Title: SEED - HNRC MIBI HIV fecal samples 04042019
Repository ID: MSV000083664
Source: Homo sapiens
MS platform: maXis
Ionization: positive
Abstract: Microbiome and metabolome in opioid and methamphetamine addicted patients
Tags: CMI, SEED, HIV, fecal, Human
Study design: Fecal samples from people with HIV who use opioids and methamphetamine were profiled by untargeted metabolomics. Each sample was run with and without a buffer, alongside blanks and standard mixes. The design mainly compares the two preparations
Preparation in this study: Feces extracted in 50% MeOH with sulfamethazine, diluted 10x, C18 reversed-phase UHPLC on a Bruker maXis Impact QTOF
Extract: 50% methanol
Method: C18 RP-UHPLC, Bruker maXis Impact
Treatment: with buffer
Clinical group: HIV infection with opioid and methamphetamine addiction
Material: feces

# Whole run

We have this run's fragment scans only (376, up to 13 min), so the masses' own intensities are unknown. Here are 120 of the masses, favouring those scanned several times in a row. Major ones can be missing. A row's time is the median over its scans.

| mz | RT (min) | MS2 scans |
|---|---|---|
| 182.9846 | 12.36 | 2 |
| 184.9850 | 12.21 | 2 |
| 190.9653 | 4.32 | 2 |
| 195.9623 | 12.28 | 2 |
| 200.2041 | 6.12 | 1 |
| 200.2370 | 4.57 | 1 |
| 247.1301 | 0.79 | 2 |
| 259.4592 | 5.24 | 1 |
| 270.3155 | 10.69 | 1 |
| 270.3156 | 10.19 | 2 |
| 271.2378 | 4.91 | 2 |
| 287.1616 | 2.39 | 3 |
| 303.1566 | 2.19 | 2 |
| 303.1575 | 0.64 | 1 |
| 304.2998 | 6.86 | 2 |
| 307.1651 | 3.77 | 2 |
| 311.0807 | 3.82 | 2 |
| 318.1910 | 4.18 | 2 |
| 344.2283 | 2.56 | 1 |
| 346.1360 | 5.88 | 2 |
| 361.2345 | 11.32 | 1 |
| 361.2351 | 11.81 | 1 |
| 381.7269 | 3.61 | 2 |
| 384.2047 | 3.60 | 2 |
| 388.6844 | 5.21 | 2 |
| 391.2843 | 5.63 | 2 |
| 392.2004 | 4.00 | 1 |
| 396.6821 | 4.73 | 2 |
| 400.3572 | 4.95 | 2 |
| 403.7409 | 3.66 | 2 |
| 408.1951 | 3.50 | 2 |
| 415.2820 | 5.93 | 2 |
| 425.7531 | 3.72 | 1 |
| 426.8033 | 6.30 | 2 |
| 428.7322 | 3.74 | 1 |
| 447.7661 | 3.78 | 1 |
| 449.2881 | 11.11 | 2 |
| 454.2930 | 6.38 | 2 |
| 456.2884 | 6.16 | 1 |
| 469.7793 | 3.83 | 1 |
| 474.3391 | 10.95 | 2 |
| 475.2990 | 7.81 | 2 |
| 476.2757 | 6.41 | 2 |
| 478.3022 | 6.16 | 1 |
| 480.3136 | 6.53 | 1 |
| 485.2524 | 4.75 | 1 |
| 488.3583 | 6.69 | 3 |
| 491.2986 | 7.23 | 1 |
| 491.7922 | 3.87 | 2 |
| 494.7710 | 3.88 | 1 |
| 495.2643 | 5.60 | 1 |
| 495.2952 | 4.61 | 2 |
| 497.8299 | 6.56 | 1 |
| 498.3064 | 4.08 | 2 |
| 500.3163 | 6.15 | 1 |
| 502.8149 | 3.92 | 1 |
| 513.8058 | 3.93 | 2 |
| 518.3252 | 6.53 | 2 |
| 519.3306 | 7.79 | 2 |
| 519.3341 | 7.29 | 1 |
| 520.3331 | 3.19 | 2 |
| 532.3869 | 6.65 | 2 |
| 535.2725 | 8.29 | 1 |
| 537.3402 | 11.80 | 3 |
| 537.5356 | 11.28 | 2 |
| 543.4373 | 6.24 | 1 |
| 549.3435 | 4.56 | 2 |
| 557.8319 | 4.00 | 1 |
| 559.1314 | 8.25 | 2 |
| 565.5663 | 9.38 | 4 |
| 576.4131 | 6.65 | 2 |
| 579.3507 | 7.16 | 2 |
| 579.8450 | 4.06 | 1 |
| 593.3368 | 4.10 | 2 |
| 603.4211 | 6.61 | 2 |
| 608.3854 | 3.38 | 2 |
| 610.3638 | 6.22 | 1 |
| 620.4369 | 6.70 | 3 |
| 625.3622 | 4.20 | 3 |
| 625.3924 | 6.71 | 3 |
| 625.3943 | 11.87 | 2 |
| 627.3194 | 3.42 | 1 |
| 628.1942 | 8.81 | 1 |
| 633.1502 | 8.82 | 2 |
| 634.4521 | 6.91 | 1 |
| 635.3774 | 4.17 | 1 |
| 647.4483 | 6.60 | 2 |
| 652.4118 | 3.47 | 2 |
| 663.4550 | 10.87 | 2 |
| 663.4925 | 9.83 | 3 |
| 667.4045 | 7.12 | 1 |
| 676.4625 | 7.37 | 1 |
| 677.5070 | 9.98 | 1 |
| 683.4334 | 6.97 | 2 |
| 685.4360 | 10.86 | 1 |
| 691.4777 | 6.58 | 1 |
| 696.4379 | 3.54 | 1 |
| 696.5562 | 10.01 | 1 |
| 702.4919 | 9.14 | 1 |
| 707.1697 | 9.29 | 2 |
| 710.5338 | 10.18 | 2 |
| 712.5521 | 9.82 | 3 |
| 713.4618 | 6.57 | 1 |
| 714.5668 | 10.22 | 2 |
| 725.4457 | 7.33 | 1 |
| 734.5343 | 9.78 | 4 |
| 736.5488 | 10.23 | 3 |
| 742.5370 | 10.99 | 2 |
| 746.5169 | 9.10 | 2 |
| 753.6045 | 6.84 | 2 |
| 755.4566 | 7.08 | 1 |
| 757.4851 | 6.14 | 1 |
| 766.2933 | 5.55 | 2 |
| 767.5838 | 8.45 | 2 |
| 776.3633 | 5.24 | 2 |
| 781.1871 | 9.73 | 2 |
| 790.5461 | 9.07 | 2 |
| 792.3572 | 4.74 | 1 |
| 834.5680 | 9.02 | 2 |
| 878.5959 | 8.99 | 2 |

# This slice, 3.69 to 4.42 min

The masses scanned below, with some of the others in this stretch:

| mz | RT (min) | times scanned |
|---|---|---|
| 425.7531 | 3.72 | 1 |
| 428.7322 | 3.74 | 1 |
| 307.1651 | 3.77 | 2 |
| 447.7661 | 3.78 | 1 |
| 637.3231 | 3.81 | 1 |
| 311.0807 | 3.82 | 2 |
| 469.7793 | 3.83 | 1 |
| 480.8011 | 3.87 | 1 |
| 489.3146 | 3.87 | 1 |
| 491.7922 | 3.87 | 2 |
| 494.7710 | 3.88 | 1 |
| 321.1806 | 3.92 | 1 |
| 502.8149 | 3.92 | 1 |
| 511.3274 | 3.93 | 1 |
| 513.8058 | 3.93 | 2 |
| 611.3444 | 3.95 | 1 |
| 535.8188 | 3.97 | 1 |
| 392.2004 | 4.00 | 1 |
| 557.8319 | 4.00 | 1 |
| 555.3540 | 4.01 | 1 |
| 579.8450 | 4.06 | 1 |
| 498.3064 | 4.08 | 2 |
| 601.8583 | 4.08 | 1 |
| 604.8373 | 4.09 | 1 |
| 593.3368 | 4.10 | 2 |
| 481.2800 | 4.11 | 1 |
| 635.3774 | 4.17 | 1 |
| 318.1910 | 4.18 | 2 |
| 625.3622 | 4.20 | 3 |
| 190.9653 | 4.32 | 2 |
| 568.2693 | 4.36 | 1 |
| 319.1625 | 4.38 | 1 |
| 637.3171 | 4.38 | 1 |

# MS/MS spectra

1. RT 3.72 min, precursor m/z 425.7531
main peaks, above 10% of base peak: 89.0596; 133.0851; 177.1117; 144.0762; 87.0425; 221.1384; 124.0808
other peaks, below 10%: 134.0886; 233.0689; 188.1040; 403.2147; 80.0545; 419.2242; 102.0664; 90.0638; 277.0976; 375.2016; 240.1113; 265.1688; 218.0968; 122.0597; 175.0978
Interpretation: Small ions: 144.0762 C5H10N3O2+, 133.0851 C6H13O3+, 89.0596 C4H9O2+. No confident formula. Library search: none.

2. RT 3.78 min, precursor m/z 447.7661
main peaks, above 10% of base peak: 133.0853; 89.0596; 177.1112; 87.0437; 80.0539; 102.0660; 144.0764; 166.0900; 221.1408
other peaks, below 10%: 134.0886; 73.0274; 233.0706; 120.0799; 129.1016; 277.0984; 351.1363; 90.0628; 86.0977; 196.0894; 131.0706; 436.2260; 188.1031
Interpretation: Small ions: 144.0764 C5H10N3O2+, 133.0853 C6H13O3+, 129.1016 C6H13N2O+, 120.0799 C8H10N+, 102.0660 C3H8N3O+, 89.0596 C4H9O2+, 87.0437 C4H7O2+. No confident formula. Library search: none.

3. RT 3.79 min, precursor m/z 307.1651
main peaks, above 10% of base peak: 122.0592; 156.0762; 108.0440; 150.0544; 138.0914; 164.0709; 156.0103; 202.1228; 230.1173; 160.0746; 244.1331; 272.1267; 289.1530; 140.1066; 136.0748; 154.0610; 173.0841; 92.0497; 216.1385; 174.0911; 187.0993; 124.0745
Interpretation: C16H23N2O4+; most likely C16H22N2O4 as [M+H]+. No structure assigned. A better scan would help confirm this.
Peaks: 92.0497 = C6H6N+; 108.0440 = C6H6NO+ (C10H17NO3 lost); 122.0592 = C7H8NO+ (C9H15NO3 lost); 124.0745 = C7H10NO+ (C9H13NO3 lost); 136.0748 = C8H10NO+ (C8H13NO3 lost); 138.0914 = C8H12NO+ (C8H11NO3 lost); 140.1066 = C8H14NO+ (C8H9NO3 lost); 150.0544 = C8H8NO2+ (C8H15NO2 lost); 154.0610 = C8H10O3+•; 160.0746 = C10H10NO+ (C6H13NO3 lost); 164.0709 = C9H10NO2+ (C7H13NO2 lost); 174.0911 = C11H12NO+ (C5H11NO3 lost); 187.0993 = C12H13NO+•; 202.1228 = C13H16NO+ (C3H7NO3 lost); 230.1173 = C14H16NO2+ (C2H7NO2 lost); 244.1331 = C15H18NO2+ (CH5NO2 lost); 272.1267 = C16H18NO3+ (H2O + NH3 lost); 289.1530 = C16H21N2O3+ (H2O lost)

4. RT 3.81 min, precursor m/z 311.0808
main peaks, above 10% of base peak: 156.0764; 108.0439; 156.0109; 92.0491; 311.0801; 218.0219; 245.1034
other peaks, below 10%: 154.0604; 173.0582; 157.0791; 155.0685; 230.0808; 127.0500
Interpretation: Likely Sulfadimethoxine, COc1cc(NS(=O)(=O)c2ccc(N)cc2)nc(OC)n1 (C12H14N4O4S, [M+H]+). Class: Benzene and substituted derivatives.
Peaks: 92.0491 = C6H6N+ from *c1ccc(N)cc1; 108.0439 = C6H6NO+; 127.0500 = C5H7N2O2+ (C7H8N2O2S lost); 154.0604 = C6H8N3O2+ from *Nc1cc(OC)nc(OC)n1; 156.0109 = C6H6NO2S+ from *S(=O)(=O)c1ccc(N)cc1; 156.0764 = C6H10N3O2+ from *Nc1cc(OC)nc(OC)n1; 218.0219 = C6H8N3O4S+ from *S(=O)(=O)Nc1cc(OC)nc(OC)n1; 245.1034 = C12H13N4O2+ (H2O2S lost); 311.0801 = precursor
Possible structures for C12H14N4O4S [M+H]+ (probability): Sulfadimethoxine, COc1cc(NS(=O)(=O)c2ccc(N)cc2)nc(OC)n1 (0.79); sulphamoprine, COc1cc(OC)nc(NS(=O)(=O)c2ccc(N)cc2)n1 (0.09); Sulfadoxine, COc1ncnc(NS(=O)(=O)c2ccc(N)cc2)c1OC (0.05); something else (0.07)

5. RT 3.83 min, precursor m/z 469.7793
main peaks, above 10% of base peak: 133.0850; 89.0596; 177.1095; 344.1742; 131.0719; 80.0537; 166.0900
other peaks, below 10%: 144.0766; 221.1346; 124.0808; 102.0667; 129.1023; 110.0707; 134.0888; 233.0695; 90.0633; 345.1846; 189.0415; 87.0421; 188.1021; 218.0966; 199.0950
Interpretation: Small ions: 144.0766 C5H10N3O2+, 133.0850 C6H13O3+, 129.1023 C6H13N2O+, 110.0707 C5H8N3+, 89.0596 C4H9O2+. No confident formula. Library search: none.

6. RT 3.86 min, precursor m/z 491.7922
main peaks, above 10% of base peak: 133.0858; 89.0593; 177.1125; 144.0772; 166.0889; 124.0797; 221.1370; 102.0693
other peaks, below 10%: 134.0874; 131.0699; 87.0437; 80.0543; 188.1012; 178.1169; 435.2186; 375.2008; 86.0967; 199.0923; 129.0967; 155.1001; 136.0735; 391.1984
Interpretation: Small ions: 133.0858 C6H13O3+, 131.0699 C6H11O3+, 89.0593 C4H9O2+, 87.0437 C4H7O2+. No confident formula. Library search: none.

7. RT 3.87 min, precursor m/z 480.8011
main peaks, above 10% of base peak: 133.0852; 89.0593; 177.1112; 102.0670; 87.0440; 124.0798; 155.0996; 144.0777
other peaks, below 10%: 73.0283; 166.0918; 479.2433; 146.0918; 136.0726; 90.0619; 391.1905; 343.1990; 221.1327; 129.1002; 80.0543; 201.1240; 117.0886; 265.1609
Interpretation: Small ions: 146.0918 C5H12N3O2+, 133.0852 C6H13O3+, 89.0593 C4H9O2+, 87.0440 C4H7O2+, 73.0283 C3H5O2+. No confident formula. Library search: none.

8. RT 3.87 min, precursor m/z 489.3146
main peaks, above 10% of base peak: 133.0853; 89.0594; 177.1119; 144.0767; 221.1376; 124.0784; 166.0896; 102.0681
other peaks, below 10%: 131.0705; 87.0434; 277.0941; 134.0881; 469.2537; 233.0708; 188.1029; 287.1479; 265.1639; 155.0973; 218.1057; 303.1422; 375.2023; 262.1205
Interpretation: Small ions: 133.0853 C6H13O3+, 89.0594 C4H9O2+, 87.0434 C4H7O2+. No confident formula. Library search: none.

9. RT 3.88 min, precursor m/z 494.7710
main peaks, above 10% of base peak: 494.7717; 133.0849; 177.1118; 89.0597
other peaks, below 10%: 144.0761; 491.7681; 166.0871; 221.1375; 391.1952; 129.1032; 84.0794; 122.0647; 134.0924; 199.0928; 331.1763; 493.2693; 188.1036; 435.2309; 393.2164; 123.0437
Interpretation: Small ions: 144.0761 C5H10N3O2+, 123.0437 C7H7O2+, 89.0597 C4H9O2+. No confident formula. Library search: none.

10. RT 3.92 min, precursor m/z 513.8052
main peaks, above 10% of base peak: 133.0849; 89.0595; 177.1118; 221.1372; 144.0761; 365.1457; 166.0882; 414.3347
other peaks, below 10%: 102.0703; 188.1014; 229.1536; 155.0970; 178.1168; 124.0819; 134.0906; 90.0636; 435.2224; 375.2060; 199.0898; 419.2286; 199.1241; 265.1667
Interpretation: Small ions: 144.0761 C5H10N3O2+, 89.0595 C4H9O2+. No confident formula. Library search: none.

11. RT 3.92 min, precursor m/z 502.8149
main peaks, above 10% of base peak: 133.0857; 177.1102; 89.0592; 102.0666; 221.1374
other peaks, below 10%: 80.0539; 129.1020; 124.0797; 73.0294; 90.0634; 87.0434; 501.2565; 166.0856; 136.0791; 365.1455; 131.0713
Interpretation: Small ions: 133.0857 C6H13O3+, 129.1020 C6H13N2O+, 89.0592 C4H9O2+, 87.0434 C4H7O2+. No confident formula. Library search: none.

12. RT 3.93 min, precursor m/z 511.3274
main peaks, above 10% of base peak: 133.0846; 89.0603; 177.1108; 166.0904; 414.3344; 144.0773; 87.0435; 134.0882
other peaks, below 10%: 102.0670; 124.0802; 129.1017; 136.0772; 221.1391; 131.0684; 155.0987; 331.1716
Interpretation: Small ions: 129.1017 C6H13N2O+, 87.0435 C4H7O2+. No confident formula. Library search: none.

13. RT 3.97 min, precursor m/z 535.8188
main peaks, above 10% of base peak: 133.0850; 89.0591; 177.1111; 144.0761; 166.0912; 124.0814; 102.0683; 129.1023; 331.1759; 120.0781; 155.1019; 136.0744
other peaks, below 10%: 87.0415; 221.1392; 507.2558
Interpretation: Small ions: 144.0761 C5H10N3O2+, 133.0850 C6H13O3+, 129.1023 C6H13N2O+, 89.0591 C4H9O2+. No confident formula. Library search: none.

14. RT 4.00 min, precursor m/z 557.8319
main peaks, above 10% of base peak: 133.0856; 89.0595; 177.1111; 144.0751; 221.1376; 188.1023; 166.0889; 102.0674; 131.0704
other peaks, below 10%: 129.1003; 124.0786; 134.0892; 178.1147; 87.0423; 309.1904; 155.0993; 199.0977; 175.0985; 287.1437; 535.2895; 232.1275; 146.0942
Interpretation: Small ions: 133.0856 C6H13O3+, 89.0595 C4H9O2+. No confident formula. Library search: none.

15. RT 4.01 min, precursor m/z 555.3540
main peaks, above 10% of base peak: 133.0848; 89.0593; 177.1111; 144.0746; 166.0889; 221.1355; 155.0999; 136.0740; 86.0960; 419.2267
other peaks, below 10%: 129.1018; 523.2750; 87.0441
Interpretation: Small ions: 129.1018 C6H13N2O+, 89.0593 C4H9O2+, 87.0441 C4H7O2+, 86.0960 C5H12N+. No confident formula. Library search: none.

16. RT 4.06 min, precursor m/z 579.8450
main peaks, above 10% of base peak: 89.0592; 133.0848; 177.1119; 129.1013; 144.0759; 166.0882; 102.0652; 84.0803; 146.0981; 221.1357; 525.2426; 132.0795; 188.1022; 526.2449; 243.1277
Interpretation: Small ions: 144.0759 C5H10N3O2+, 89.0592 C4H9O2+, 84.0803 C5H10N+. No confident formula. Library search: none.

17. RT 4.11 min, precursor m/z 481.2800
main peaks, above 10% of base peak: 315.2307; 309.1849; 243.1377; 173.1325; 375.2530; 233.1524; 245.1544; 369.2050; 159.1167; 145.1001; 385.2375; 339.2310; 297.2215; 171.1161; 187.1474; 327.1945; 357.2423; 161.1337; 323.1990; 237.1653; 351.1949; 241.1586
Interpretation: Best ion formula, uncertain: C26H41O8+.
Peaks: 145.1001 = C11H13+; 159.1167 = C12H15+; 171.1161 = C13H15+; 173.1325 = C13H17+; 187.1474 = C14H19+; 233.1524 = C15H21O2+; 241.1586 = C17H21O+; 243.1377 = C16H19O2+; 315.2307 = C21H31O2+ (C5H10O6 lost); 339.2310 = C23H31O2+; 351.1949 = C23H27O3+; 357.2423 = C23H33O3+ (C3H8O5 lost); 369.2050 = C23H29O4+

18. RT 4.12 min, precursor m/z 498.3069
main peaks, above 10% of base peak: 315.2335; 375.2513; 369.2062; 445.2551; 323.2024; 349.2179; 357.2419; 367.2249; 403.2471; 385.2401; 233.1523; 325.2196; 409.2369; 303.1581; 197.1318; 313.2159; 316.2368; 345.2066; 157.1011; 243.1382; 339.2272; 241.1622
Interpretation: C26H44NO8+; most likely C26H40O8 as [M+NH4]+. No structure assigned.

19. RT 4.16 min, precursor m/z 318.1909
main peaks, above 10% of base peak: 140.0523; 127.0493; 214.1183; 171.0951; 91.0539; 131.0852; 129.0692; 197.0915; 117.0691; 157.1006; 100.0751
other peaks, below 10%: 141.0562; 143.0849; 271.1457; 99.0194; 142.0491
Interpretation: Small ions: 127.0493 C5H7N2O2+, 117.0691 C9H9+, 100.0751 C5H10NO+, 91.0539 C7H7+. No confident formula. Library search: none.

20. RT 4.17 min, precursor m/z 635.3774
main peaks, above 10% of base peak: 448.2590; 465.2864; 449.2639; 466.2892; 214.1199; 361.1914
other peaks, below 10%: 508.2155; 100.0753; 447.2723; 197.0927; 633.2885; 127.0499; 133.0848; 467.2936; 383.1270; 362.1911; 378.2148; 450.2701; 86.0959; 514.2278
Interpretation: Likely CC(C)c1nc(CN(C)C(=O)NC(CCN2CCOCC2)C(=O)NC(CCC(N)Cc2ccccc2)Cc2ccccc2)cs1 (C35H50N6O3S, [M+H]+). Class: Carboxylic acids and derivatives.
Peaks: 86.0959 = C5H12N+; 100.0753 = C5H10NO+ methylene-morpholinium; 127.0499 = C5H7N2O2+; 214.1199 = C12H14N4+•; 361.1914 = C18H27N5OS+•; 362.1911 = C24H28NS+; 383.1270 = C18H19N6O2S+; 447.2723 = C27H35N4O2+ (C8H16N2OS lost); 448.2590 = C27H34N3O3+ (C8H17N3S lost); 465.2864 = C24H41N4O3S+ (C11H10N2 lost)
Possible structures for C35H50N6O3S [M+H]+ (probability): CC(C)c1nc(CN(C)C(=O)NC(CCN2CCOCC2)C(=O)NC(CCC(N)Cc2ccccc2)Cc2ccccc2)cs1 (0.76); something else (0.24)

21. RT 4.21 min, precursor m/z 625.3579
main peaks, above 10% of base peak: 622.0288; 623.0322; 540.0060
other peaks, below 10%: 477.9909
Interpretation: Best ion formula, uncertain: C34H49N4O7+. A better scan would help confirm this. Much of the strong signal is not assigned to this ion.

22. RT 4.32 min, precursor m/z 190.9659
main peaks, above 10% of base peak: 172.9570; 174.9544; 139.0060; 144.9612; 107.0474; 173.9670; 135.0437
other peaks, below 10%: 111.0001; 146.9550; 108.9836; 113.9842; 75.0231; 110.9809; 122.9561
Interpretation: Best ion formula, uncertain: C7H5Cl2O2+. The call may need more than this one scan.

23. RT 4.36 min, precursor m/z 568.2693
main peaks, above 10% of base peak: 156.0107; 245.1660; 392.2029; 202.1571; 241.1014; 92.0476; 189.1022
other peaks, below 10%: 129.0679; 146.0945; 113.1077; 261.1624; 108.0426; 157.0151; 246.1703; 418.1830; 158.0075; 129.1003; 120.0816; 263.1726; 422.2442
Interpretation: Best ion formula, uncertain: C27H42N3O8S+. Class: Benzene and substituted derivatives.
Peaks: 113.1077 = C6H13N2+; 156.0107 = C6H6NO2S+; 158.0075 = C5H4NO5+; 189.1022 = C11H13N2O+; 241.1014 = C7H17N2O7+; 392.2029 = C25H30NOS+; 422.2442 = C22H36N3O3S+ (C5H6O5 lost)

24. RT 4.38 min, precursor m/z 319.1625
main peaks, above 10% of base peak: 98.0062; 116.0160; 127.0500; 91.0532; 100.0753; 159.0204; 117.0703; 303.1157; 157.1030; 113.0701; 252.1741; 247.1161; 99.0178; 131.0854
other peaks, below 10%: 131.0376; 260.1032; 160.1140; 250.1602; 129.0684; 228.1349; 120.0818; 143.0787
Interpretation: Small ions: 131.0854 C10H11+, 127.0500 C5H7N2O2+, 113.0701 C5H9N2O+, 100.0753 C5H10NO+. No confident formula. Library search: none.

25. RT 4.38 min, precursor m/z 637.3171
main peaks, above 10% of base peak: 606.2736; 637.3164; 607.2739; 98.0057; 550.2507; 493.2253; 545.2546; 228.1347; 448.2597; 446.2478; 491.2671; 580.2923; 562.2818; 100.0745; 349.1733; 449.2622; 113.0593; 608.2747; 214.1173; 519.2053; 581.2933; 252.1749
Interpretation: Likely CNC(=O)NC(CCN1CCOCC1)C(=O)NC(CCC(Cc1ccccc1)NC(=O)OCc1cncs1)Cc1ccccc1 (C33H44N6O5S, [M+H]+). Class: Carboxylic acids and derivatives.
Peaks: 98.0057 = C4H4NS+ from *Cc1cncs1; 100.0745 = C5H10NO+ methylene-morpholinium; 113.0593 = C6H9O2+; 214.1173 = C9H16N3O3+; 449.2622 = C22H35N5O5+•; 491.2671 = C25H39N4O4S+ (C8H6N2O lost); 493.2253 = C27H33N4O3S+ (C6H12N2O2 lost); 545.2546 = C31H37N4O3S+ (C2H8N2O2 lost); 550.2507 = C32H34N6OS+•; 562.2818 = C31H40N5O3S+ (C2H5NO2 lost); 580.2923 = C31H42N5O4S+ (C2H3NO lost); 606.2736 = C32H40N5O5S+ (CH5N lost); 637.3164 = precursor
Possible structures for C33H44N6O5S [M+H]+ (probability): CNC(=O)NC(CCN1CCOCC1)C(=O)NC(CCC(Cc1ccccc1)NC(=O)OCc1cncs1)Cc1ccccc1 (0.78); something else (0.22)

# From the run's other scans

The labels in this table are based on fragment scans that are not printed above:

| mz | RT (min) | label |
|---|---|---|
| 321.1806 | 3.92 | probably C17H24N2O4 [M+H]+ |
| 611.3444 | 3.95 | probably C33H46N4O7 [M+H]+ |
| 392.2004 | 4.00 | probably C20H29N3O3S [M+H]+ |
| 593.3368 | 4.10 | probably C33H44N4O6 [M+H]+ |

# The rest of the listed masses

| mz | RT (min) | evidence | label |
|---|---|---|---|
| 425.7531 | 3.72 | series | likely a PEG-type polymer or detergent, one of a series 44.026 Da apart in neutral mass |
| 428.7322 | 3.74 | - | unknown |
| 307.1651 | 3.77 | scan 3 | probably C16H22N2O4 [M+H]+ |
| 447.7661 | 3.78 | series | likely a PEG-type polymer or detergent, one of a series 44.026 Da apart in neutral mass |
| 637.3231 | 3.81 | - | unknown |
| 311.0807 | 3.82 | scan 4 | likely Sulfadimethoxine, C12H14N4O4S [M+H]+, often an added standard |
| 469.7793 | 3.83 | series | likely a PEG-type polymer or detergent, one of a series 44.026 Da apart in neutral mass |
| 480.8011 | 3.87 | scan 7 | unknown |
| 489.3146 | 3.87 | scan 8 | unknown |
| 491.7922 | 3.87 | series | likely a PEG-type polymer or detergent, one of a series 44.026 Da apart in neutral mass |
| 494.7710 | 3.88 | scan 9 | unknown |
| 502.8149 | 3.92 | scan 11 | unknown |
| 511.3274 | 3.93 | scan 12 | unknown |
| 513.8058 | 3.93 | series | likely a PEG-type polymer or detergent, one of a series 44.026 Da apart in neutral mass |
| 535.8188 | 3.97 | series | likely a PEG-type polymer or detergent, one of a series 44.026 Da apart in neutral mass |
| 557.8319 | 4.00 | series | likely a PEG-type polymer or detergent, one of a series 44.026 Da apart in neutral mass |
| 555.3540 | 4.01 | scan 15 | unknown |
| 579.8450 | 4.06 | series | likely a PEG-type polymer or detergent, one of a series 44.026 Da apart in neutral mass |
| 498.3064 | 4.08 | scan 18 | probably C26H40O8 [M+NH4]+ |
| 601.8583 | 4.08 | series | likely a PEG-type polymer or detergent, one of a series 44.026 Da apart in neutral mass |
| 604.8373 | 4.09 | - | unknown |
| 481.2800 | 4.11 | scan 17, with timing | probably [M+H]+ of the molecule that gives 498.3064 (C26H40O8) |
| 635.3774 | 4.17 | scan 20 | likely CC(C)c1nc(CN(C)C(=O)NC(CCN2CCOCC2)C(=O)NC(CCC(N)Cc2ccccc2)Cc2ccccc2)cs1, C35H50N6O3S [M+H]+ |
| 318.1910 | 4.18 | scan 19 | unknown |
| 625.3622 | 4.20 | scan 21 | tentatively C34H49N4O7+ (the spectrum may be mixed) |
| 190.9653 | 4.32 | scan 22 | tentatively C7H5Cl2O2+ |
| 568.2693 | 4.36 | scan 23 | tentatively C27H42N3O8S+ |
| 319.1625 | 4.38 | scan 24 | unknown |
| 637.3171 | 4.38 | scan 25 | likely CNC(=O)NC(CCN1CCOCC1)C(=O)NC(CCC(Cc1ccccc1)NC(=O)OCc1cncs1)Cc1ccccc1, C33H44N6O5S [M+H]+ |

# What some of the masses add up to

- At 4.08 min, 2 masses probably come from one molecule, C26H40O8: 498.3064 [M+NH4]+ and 481.2800 [M+H]+.